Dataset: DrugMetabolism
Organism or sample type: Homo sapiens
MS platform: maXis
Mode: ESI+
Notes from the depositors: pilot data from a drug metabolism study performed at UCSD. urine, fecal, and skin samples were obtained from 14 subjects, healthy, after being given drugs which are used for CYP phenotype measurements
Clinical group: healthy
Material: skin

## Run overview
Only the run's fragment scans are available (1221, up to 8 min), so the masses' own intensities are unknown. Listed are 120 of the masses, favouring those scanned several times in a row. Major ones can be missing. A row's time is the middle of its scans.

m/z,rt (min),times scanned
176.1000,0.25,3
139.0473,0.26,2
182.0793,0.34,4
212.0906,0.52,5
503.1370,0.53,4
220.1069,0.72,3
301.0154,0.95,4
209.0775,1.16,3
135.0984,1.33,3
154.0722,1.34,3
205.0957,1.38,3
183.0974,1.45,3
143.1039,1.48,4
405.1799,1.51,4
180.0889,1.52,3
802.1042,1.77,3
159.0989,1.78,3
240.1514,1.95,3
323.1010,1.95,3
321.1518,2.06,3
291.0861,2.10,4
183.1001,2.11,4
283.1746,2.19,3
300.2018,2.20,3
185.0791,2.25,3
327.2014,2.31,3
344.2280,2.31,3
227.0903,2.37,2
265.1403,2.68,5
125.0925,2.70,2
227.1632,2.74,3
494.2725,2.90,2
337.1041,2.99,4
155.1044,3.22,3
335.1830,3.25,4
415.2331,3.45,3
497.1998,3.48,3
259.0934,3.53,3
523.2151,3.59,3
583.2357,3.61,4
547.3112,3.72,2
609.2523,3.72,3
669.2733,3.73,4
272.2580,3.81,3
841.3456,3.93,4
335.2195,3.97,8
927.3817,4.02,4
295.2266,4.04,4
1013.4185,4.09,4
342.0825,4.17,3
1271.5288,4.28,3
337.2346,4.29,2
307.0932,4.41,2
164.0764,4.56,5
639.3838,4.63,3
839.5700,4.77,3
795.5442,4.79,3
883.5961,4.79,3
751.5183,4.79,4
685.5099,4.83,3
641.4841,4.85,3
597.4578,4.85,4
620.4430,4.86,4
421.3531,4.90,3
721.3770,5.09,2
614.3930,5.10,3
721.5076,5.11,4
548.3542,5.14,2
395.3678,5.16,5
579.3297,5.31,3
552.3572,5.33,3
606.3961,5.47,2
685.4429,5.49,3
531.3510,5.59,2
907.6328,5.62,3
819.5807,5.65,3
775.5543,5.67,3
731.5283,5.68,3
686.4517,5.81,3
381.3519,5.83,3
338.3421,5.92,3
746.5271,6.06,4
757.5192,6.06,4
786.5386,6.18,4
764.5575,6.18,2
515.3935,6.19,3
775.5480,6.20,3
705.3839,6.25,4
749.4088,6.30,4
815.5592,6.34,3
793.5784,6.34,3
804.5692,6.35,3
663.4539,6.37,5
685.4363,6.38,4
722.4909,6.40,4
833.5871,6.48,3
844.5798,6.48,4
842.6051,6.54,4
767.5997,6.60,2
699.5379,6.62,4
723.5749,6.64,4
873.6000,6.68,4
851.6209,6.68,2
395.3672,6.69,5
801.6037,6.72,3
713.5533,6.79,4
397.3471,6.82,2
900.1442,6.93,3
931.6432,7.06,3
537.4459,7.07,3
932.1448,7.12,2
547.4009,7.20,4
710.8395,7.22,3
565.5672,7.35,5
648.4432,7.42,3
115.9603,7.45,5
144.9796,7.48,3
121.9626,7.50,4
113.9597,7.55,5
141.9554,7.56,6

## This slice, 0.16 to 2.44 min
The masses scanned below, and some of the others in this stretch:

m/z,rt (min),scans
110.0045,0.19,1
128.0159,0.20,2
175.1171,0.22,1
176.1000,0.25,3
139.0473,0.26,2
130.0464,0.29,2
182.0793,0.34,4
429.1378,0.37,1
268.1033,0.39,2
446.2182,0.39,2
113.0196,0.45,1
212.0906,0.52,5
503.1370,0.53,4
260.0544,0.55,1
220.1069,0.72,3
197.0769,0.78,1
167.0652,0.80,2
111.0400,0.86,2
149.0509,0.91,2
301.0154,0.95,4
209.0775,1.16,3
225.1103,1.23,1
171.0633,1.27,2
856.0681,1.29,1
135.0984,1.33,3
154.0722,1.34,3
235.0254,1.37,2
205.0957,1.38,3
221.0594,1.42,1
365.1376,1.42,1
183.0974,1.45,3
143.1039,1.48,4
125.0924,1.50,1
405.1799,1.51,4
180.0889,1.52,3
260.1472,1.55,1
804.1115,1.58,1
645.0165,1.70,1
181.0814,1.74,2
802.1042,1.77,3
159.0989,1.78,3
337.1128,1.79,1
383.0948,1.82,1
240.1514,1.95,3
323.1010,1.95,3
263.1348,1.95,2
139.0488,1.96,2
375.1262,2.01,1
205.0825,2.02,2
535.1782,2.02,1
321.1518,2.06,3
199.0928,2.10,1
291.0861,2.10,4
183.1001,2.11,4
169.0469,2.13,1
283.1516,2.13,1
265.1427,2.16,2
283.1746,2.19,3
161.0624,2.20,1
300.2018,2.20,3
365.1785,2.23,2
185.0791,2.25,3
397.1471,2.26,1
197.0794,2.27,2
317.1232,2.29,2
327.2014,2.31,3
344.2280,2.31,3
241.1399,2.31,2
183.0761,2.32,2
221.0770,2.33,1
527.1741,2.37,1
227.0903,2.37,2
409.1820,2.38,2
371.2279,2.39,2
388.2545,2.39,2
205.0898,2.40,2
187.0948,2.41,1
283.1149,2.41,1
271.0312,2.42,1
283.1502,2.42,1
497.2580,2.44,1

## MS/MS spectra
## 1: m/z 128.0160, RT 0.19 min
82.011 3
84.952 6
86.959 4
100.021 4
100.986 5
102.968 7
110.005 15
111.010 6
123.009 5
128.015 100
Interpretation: Composition C5H6NOS+; not identified further. A better scan would help confirm this.

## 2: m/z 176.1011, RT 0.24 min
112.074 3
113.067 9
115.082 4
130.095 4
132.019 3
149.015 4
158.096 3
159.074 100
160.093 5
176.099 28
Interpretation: Best ion formula, uncertain: C6H14N3O3+. A better scan would help confirm this.

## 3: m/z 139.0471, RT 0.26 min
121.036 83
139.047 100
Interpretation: Best ion formula, uncertain: C4H8N2NaO2+. Confidence 0.77.
Peak formulas, by exact mass: 139.047: precursor | 121.036: C4H6N2NaO+ (H2O lost)

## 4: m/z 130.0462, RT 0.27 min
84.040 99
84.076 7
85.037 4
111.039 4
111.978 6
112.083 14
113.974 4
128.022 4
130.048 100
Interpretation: Best ion formula, uncertain: C3H9NNaO3+. A better scan would help confirm this. Confidence 0.90.
Peak formulas, by exact mass: 130.048: precursor | 84.040: C2H7NNaO+ (CH2O2 lost)

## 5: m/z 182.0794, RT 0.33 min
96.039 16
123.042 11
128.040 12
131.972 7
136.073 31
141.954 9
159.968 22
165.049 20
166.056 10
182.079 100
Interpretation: Composition C9H12NO3+; not identified further. A better scan would help confirm this.

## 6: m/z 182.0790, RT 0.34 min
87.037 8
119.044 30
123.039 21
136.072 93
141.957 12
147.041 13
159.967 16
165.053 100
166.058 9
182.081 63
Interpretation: Best ion formula, uncertain: C9H12NO3+. A better scan would help confirm this.

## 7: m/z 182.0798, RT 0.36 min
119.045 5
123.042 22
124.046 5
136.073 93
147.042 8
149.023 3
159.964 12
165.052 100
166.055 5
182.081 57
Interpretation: Tyrosine, C9H11NO3, [M+H]+, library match (level 2). SMILES NC(Cc1ccc(O)cc1)C(=O)O No standard was run, so an isomer is possible. Class: Organic acids and derivatives > Carboxylic acids and derivatives.
Peak formulas, by exact mass: 182.081: precursor | 165.052: C9H9O3+ (NH3 lost) | 147.042: C9H7O2+ (H2O + NH3 lost) | 123.042: C7H7O2+ (C2H5NO lost)

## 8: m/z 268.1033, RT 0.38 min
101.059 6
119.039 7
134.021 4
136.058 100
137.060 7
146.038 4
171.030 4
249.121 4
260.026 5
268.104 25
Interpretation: Likely Adenosine, Nc1ncnc2c1ncn2C1OC(CO)C(O)C1O (C10H13N5O4, [M+H]+). Confidence 0.72.
Peak formulas, by exact mass: 268.104: precursor | 101.059: C5H9O2+ (C5H5N5O2 lost)
Possible structures for C10H13N5O4 [M+H]+ (probability): Adenosine, Nc1ncnc2c1ncn2C1OC(CO)C(O)C1O 72% | something else 28%

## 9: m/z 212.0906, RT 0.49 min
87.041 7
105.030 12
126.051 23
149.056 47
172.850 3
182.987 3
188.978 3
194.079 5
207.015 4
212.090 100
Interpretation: Likely formula C10H10O4 ([M+NH4]+, ion C10H14NO4+).

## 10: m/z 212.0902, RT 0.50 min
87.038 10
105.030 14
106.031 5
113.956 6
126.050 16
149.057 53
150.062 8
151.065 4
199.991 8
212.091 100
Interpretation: Likely formula C10H10O4 ([M+NH4]+, ion C10H14NO4+).

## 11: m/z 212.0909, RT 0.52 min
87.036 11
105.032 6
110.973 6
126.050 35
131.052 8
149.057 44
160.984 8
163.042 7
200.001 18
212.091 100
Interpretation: Best ion formula, uncertain: C10H14NO4+. A better scan would help confirm this.

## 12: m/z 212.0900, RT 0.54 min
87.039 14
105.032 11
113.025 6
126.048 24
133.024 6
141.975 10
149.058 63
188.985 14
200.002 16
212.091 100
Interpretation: Best ion formula, uncertain: C10H14NO4+. A better scan would help confirm this.

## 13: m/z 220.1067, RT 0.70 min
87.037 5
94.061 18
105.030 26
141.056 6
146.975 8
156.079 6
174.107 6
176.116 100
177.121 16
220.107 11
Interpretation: Losses from the precursor: CO2 to 176.116. Formula candidates: C11H14N3O2+ 0.13. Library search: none.

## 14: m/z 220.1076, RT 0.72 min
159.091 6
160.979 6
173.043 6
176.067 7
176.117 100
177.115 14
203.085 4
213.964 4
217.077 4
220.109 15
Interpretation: Losses from the precursor: CO2 to 176.117. Formula candidates: C11H14N3O2+ 0.74. If right, neutral C11H13N3O2, [M+H]+. Under C11H14N3O2+: assigned product ions: 176.117 C10H14N3+, 159.091 C10H11N2+. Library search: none.

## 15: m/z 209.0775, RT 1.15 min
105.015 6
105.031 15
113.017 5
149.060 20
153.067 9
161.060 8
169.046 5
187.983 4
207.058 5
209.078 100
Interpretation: Best ion formula, uncertain: C9H14NaO4+. A better scan would help confirm this.

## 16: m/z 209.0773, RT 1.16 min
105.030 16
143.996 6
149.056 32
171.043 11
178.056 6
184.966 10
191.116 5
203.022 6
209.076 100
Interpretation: Best ion formula, uncertain: C9H14NaO4+. A better scan would help confirm this. Confidence 0.77.
Peak formulas, by exact mass: 209.076: precursor | 149.056: C7H10NaO2+ (C2H4O2 lost) | 105.030: C5H6NaO+ (C4H8O3 lost)

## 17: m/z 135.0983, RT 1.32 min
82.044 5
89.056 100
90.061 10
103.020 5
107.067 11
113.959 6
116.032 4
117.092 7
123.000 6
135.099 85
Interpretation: Losses from the precursor: C2H4 to 107.067, C2H6O to 89.056. No formula scored well. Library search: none.

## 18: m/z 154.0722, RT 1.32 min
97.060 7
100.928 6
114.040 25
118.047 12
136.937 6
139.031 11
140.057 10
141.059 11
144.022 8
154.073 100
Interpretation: Best ion formula, uncertain: C5H8N5O+.

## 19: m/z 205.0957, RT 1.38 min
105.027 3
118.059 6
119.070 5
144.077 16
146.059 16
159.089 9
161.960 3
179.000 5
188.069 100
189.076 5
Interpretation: Likely Tryptophan, NC(Cc1c[nH]c2ccccc12)C(=O)O (C11H12N2O2, [M+H]+). Confidence 0.87. Class: Indoles and derivatives. A better scan would help confirm this.
Peak formulas, by exact mass: 188.069: C11H10NO2+ (NH3 lost) | 146.059: C9H8NO+ (C2H5NO lost)
Possible structures for C11H12N2O2 [M+H]+ (probability): Tryptophan, NC(Cc1c[nH]c2ccccc12)C(=O)O 87% | something else 13%

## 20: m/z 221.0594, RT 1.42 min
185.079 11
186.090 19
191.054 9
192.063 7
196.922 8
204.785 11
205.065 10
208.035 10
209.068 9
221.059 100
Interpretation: Composition C10H10ClN4+; not identified further. A better scan would help confirm this.

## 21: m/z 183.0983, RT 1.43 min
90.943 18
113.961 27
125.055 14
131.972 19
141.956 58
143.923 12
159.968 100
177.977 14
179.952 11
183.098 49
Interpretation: Likely inorganic or metal-containing ion. Confidence 0.80.

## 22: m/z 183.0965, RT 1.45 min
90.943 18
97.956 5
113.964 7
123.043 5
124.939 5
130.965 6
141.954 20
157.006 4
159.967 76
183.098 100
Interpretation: Likely inorganic or metal-containing ion. Confidence 0.80.

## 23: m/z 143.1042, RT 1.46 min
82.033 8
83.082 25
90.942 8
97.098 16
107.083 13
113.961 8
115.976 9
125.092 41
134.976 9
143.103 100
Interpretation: Best ion formula, uncertain: C6H16NaO2+. This ion alone may not settle the call.

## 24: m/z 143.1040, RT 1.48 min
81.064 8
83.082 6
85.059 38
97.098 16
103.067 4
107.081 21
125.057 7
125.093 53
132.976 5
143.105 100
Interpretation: Best ion formula, uncertain: C6H16NaO2+. This ion alone may not settle the call.

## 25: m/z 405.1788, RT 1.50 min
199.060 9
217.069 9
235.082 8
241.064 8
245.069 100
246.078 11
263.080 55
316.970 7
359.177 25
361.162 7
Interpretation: Best ion formula, uncertain: C24H25N2O4+. A better scan would help confirm this. Confidence 0.72.
Peak formulas, by exact mass: 359.177: C23H23N2O2+ (CH2O2 lost) | 263.080: C16H11N2O2+ (C8H14O2 lost) | 245.069: C16H9N2O+ (C8H16O3 lost)

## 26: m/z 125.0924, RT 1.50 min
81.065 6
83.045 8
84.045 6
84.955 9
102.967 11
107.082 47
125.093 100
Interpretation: Best ion formula, uncertain: C6H14NaO+. A better scan would help confirm this. Confidence 0.81.

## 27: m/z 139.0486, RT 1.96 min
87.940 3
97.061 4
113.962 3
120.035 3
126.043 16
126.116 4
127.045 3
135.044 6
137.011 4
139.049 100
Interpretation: Composition C6H7N2O2+; not identified further. A better scan would help confirm this.

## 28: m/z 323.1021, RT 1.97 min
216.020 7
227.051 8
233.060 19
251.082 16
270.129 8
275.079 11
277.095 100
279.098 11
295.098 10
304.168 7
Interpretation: Best ion formula, uncertain: C18H15N2O4+. Confidence 0.54.
Peak formulas, by exact mass: 277.095: C17H13N2O2+ (CH2O2 lost) | 275.079: C17H11N2O2+ (CH4O2 lost) | 251.082: C15H11N2O2+ (C3H4O2 lost) | 233.060: C16H9O2+ (C2H6N2O2 lost)

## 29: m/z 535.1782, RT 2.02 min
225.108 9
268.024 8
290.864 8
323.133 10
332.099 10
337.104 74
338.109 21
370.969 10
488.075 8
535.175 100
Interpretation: Best ion formula, uncertain: C25H26F3N4O6+. A better scan would help confirm this. Confidence 0.76.
Peak formulas, by exact mass: 535.175: precursor | 332.099: C17H13F3N3O+

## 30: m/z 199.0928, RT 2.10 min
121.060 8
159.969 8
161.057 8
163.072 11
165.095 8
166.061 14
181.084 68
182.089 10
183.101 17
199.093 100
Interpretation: Losses from the precursor: 2 H2O to 163.072. No formula scored well. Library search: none.

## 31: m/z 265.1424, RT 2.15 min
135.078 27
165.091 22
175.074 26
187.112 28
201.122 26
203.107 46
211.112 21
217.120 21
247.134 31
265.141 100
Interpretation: Likely formula C15H20O4 ([M+H]+, ion C15H21O4+).

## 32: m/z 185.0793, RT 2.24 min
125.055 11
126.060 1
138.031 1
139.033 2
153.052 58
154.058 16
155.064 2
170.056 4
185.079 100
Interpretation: Composition C9H13O4+; not identified further.

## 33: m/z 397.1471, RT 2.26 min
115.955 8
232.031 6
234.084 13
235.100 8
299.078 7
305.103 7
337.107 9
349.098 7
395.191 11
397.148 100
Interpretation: Best ion formula, uncertain: C17H26NaO9+. The call may need more than this one scan.

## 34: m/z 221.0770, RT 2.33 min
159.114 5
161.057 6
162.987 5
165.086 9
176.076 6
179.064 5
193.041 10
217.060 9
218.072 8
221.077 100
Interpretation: Best ion formula, uncertain: C10H14NaO4+. This ion alone may not settle the call.

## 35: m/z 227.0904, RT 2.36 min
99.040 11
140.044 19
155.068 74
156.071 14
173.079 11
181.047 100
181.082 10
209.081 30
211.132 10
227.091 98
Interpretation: Likely formula C11H14O5 ([M+H]+, ion C11H15O5+). Confidence 0.97. Class: Organooxygen compounds.
Peak formulas, by exact mass: 227.091: precursor | 209.081: C11H13O4+ (H2O lost) | 181.047: C9H9O4+ (C2H6O lost) | 173.079: C8H13O4+ (C3H2O lost) | 155.068: C8H11O3+ (C3H4O2 lost)
Possible structures for C11H14O5 [M+H]+ (probability): COc1cc(C(=O)CCO)cc(OC)c1O 33% | 3-hydroxy-1-(2-hydroxy-4,5-dimethoxyphenyl)propan-1-one, COc1cc(O)c(C(=O)CCO)cc1OC 15% | 3-hydroxy-1-(3-hydroxy-4,5-dimethoxyphenyl)propan-1-one, COc1cc(C(=O)CCO)cc(O)c1OC 6% | 3-hydroxy-1-(2-hydroxy-4,6-dimethoxyphenyl)propan-1-one, COc1cc(O)c(C(=O)CCO)c(OC)c1 3% | something else 43%

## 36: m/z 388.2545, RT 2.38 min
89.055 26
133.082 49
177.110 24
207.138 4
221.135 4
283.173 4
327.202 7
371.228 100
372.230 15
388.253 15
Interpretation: Likely Octaethylene glycol, OCCOCCOCCOCCOCCOCCOCCOCCO (C16H34O9, [M+NH4]+). Confidence 0.88. Class: Organooxygen compounds.
Peak formulas, by exact mass: 388.253: precursor | 371.228: C16H35O9+ (NH3 lost) | 327.202: C14H31O8+ (C2H7NO lost) | 177.110: C8H17O4+
Possible structures for C16H34O9 [M+NH4]+ (probability): Octaethylene glycol, OCCOCCOCCOCCOCCOCCOCCOCCO 88% | something else 12%

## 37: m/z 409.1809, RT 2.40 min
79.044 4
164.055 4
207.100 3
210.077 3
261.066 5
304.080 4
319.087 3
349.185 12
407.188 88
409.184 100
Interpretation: Elutes with scan 36, and the two masses fit one molecule, C16H34O9, as [M+NH4]+ there and [M+K]+ here. From this scan alone: Best ion formula, uncertain: C19H30NaO8+. This ion alone may not settle the call.

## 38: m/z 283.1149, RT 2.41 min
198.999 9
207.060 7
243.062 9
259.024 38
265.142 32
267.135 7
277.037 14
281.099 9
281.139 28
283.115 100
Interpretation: No formula scored well. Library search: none.

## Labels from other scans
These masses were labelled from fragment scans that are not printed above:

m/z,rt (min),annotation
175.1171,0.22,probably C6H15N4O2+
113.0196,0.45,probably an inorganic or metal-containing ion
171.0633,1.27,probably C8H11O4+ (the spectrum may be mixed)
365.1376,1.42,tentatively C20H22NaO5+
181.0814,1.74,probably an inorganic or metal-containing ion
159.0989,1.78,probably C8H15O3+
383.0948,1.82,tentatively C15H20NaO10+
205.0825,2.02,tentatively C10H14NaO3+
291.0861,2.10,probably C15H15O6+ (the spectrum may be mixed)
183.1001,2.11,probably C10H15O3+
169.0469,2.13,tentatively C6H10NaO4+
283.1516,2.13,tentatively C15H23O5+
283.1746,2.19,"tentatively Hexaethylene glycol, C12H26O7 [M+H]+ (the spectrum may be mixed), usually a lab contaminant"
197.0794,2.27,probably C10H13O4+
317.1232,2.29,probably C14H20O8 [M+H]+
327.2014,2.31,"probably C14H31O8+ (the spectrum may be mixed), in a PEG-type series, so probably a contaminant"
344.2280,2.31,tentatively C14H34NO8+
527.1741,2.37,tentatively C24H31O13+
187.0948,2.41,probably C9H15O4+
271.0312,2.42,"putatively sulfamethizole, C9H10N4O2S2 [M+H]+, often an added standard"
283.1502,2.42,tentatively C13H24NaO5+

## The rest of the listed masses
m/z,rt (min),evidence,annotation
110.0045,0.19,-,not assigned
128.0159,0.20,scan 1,probably C5H6NOS+
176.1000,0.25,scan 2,tentatively C6H14N3O3+
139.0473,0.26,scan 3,tentatively C4H8N2NaO2+
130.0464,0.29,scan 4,tentatively C3H9NNaO3+
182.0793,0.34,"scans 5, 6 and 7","putatively Tyrosine, C9H11NO3 [M+H]+"
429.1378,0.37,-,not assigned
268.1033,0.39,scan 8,"likely Adenosine, C10H13N5O4 [M+H]+"
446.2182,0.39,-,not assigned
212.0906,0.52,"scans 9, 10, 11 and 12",probably C10H10O4 [M+NH4]+
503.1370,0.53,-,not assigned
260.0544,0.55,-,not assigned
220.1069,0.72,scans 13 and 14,not assigned
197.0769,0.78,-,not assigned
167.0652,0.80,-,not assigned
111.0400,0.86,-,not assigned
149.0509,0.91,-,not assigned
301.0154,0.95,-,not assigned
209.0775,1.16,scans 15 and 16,tentatively C9H14NaO4+
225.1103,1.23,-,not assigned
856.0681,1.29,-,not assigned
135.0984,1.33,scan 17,not assigned
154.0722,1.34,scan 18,tentatively C5H8N5O+
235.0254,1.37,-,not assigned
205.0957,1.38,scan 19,"likely Tryptophan, C11H12N2O2 [M+H]+"
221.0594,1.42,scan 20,probably C10H10ClN4+
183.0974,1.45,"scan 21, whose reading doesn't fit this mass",not assigned
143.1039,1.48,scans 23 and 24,tentatively C6H16NaO2+
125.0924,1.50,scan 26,tentatively C6H14NaO+
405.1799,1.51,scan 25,tentatively C24H25N2O4+
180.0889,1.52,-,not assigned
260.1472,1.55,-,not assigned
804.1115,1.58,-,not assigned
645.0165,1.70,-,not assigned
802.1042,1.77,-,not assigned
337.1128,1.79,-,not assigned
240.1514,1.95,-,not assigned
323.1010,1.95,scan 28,tentatively C18H15N2O4+
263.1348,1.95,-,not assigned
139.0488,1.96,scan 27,probably C6H7N2O2+
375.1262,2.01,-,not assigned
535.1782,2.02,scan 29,tentatively C25H26F3N4O6+
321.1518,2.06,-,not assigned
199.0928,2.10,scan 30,not assigned
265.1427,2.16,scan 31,probably C15H20O4 [M+H]+
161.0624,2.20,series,"likely a PEG-type polymer or detergent, in a series with steps of C2H4O"
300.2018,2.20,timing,"probably [M+NH4]+ of the molecule that gives 283.1746 (tentatively Hexaethylene glycol), usually a lab contaminant"
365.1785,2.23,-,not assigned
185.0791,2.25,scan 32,probably C9H13O4+
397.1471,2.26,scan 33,tentatively C17H26NaO9+
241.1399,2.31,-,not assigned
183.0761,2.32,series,"likely a PEG-type polymer or detergent, in a series with steps of C2H4O"
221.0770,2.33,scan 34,tentatively C10H14NaO4+
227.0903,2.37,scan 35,probably C11H14O5 [M+H]+
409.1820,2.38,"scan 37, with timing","tentatively C19H30NaO8+, though it may just be [M+K]+ of the molecule that gives 388.2545 (likely Octaethylene glycol), usually a lab contaminant"
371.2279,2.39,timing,"probably [M+H]+ of the molecule that gives 388.2545 (likely Octaethylene glycol), usually a lab contaminant"
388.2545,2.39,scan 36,"likely Octaethylene glycol, C16H34O9 [M+NH4]+, usually a lab contaminant"
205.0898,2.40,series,"likely a PEG-type polymer or detergent, in a series with steps of C2H4O"
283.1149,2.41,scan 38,not assigned
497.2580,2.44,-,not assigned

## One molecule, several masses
- At 2.19 min, 2 masses probably come from one molecule, tentatively Hexaethylene glycol (C12H26O7), usually a lab contaminant: 283.1746 [M+H]+ and 300.2018 [M+NH4]+.
- At 2.39 min, 2 masses probably come from one molecule, likely Octaethylene glycol (C16H34O9), usually a lab contaminant: 388.2545 [M+NH4]+ and 371.2279 [M+H]+.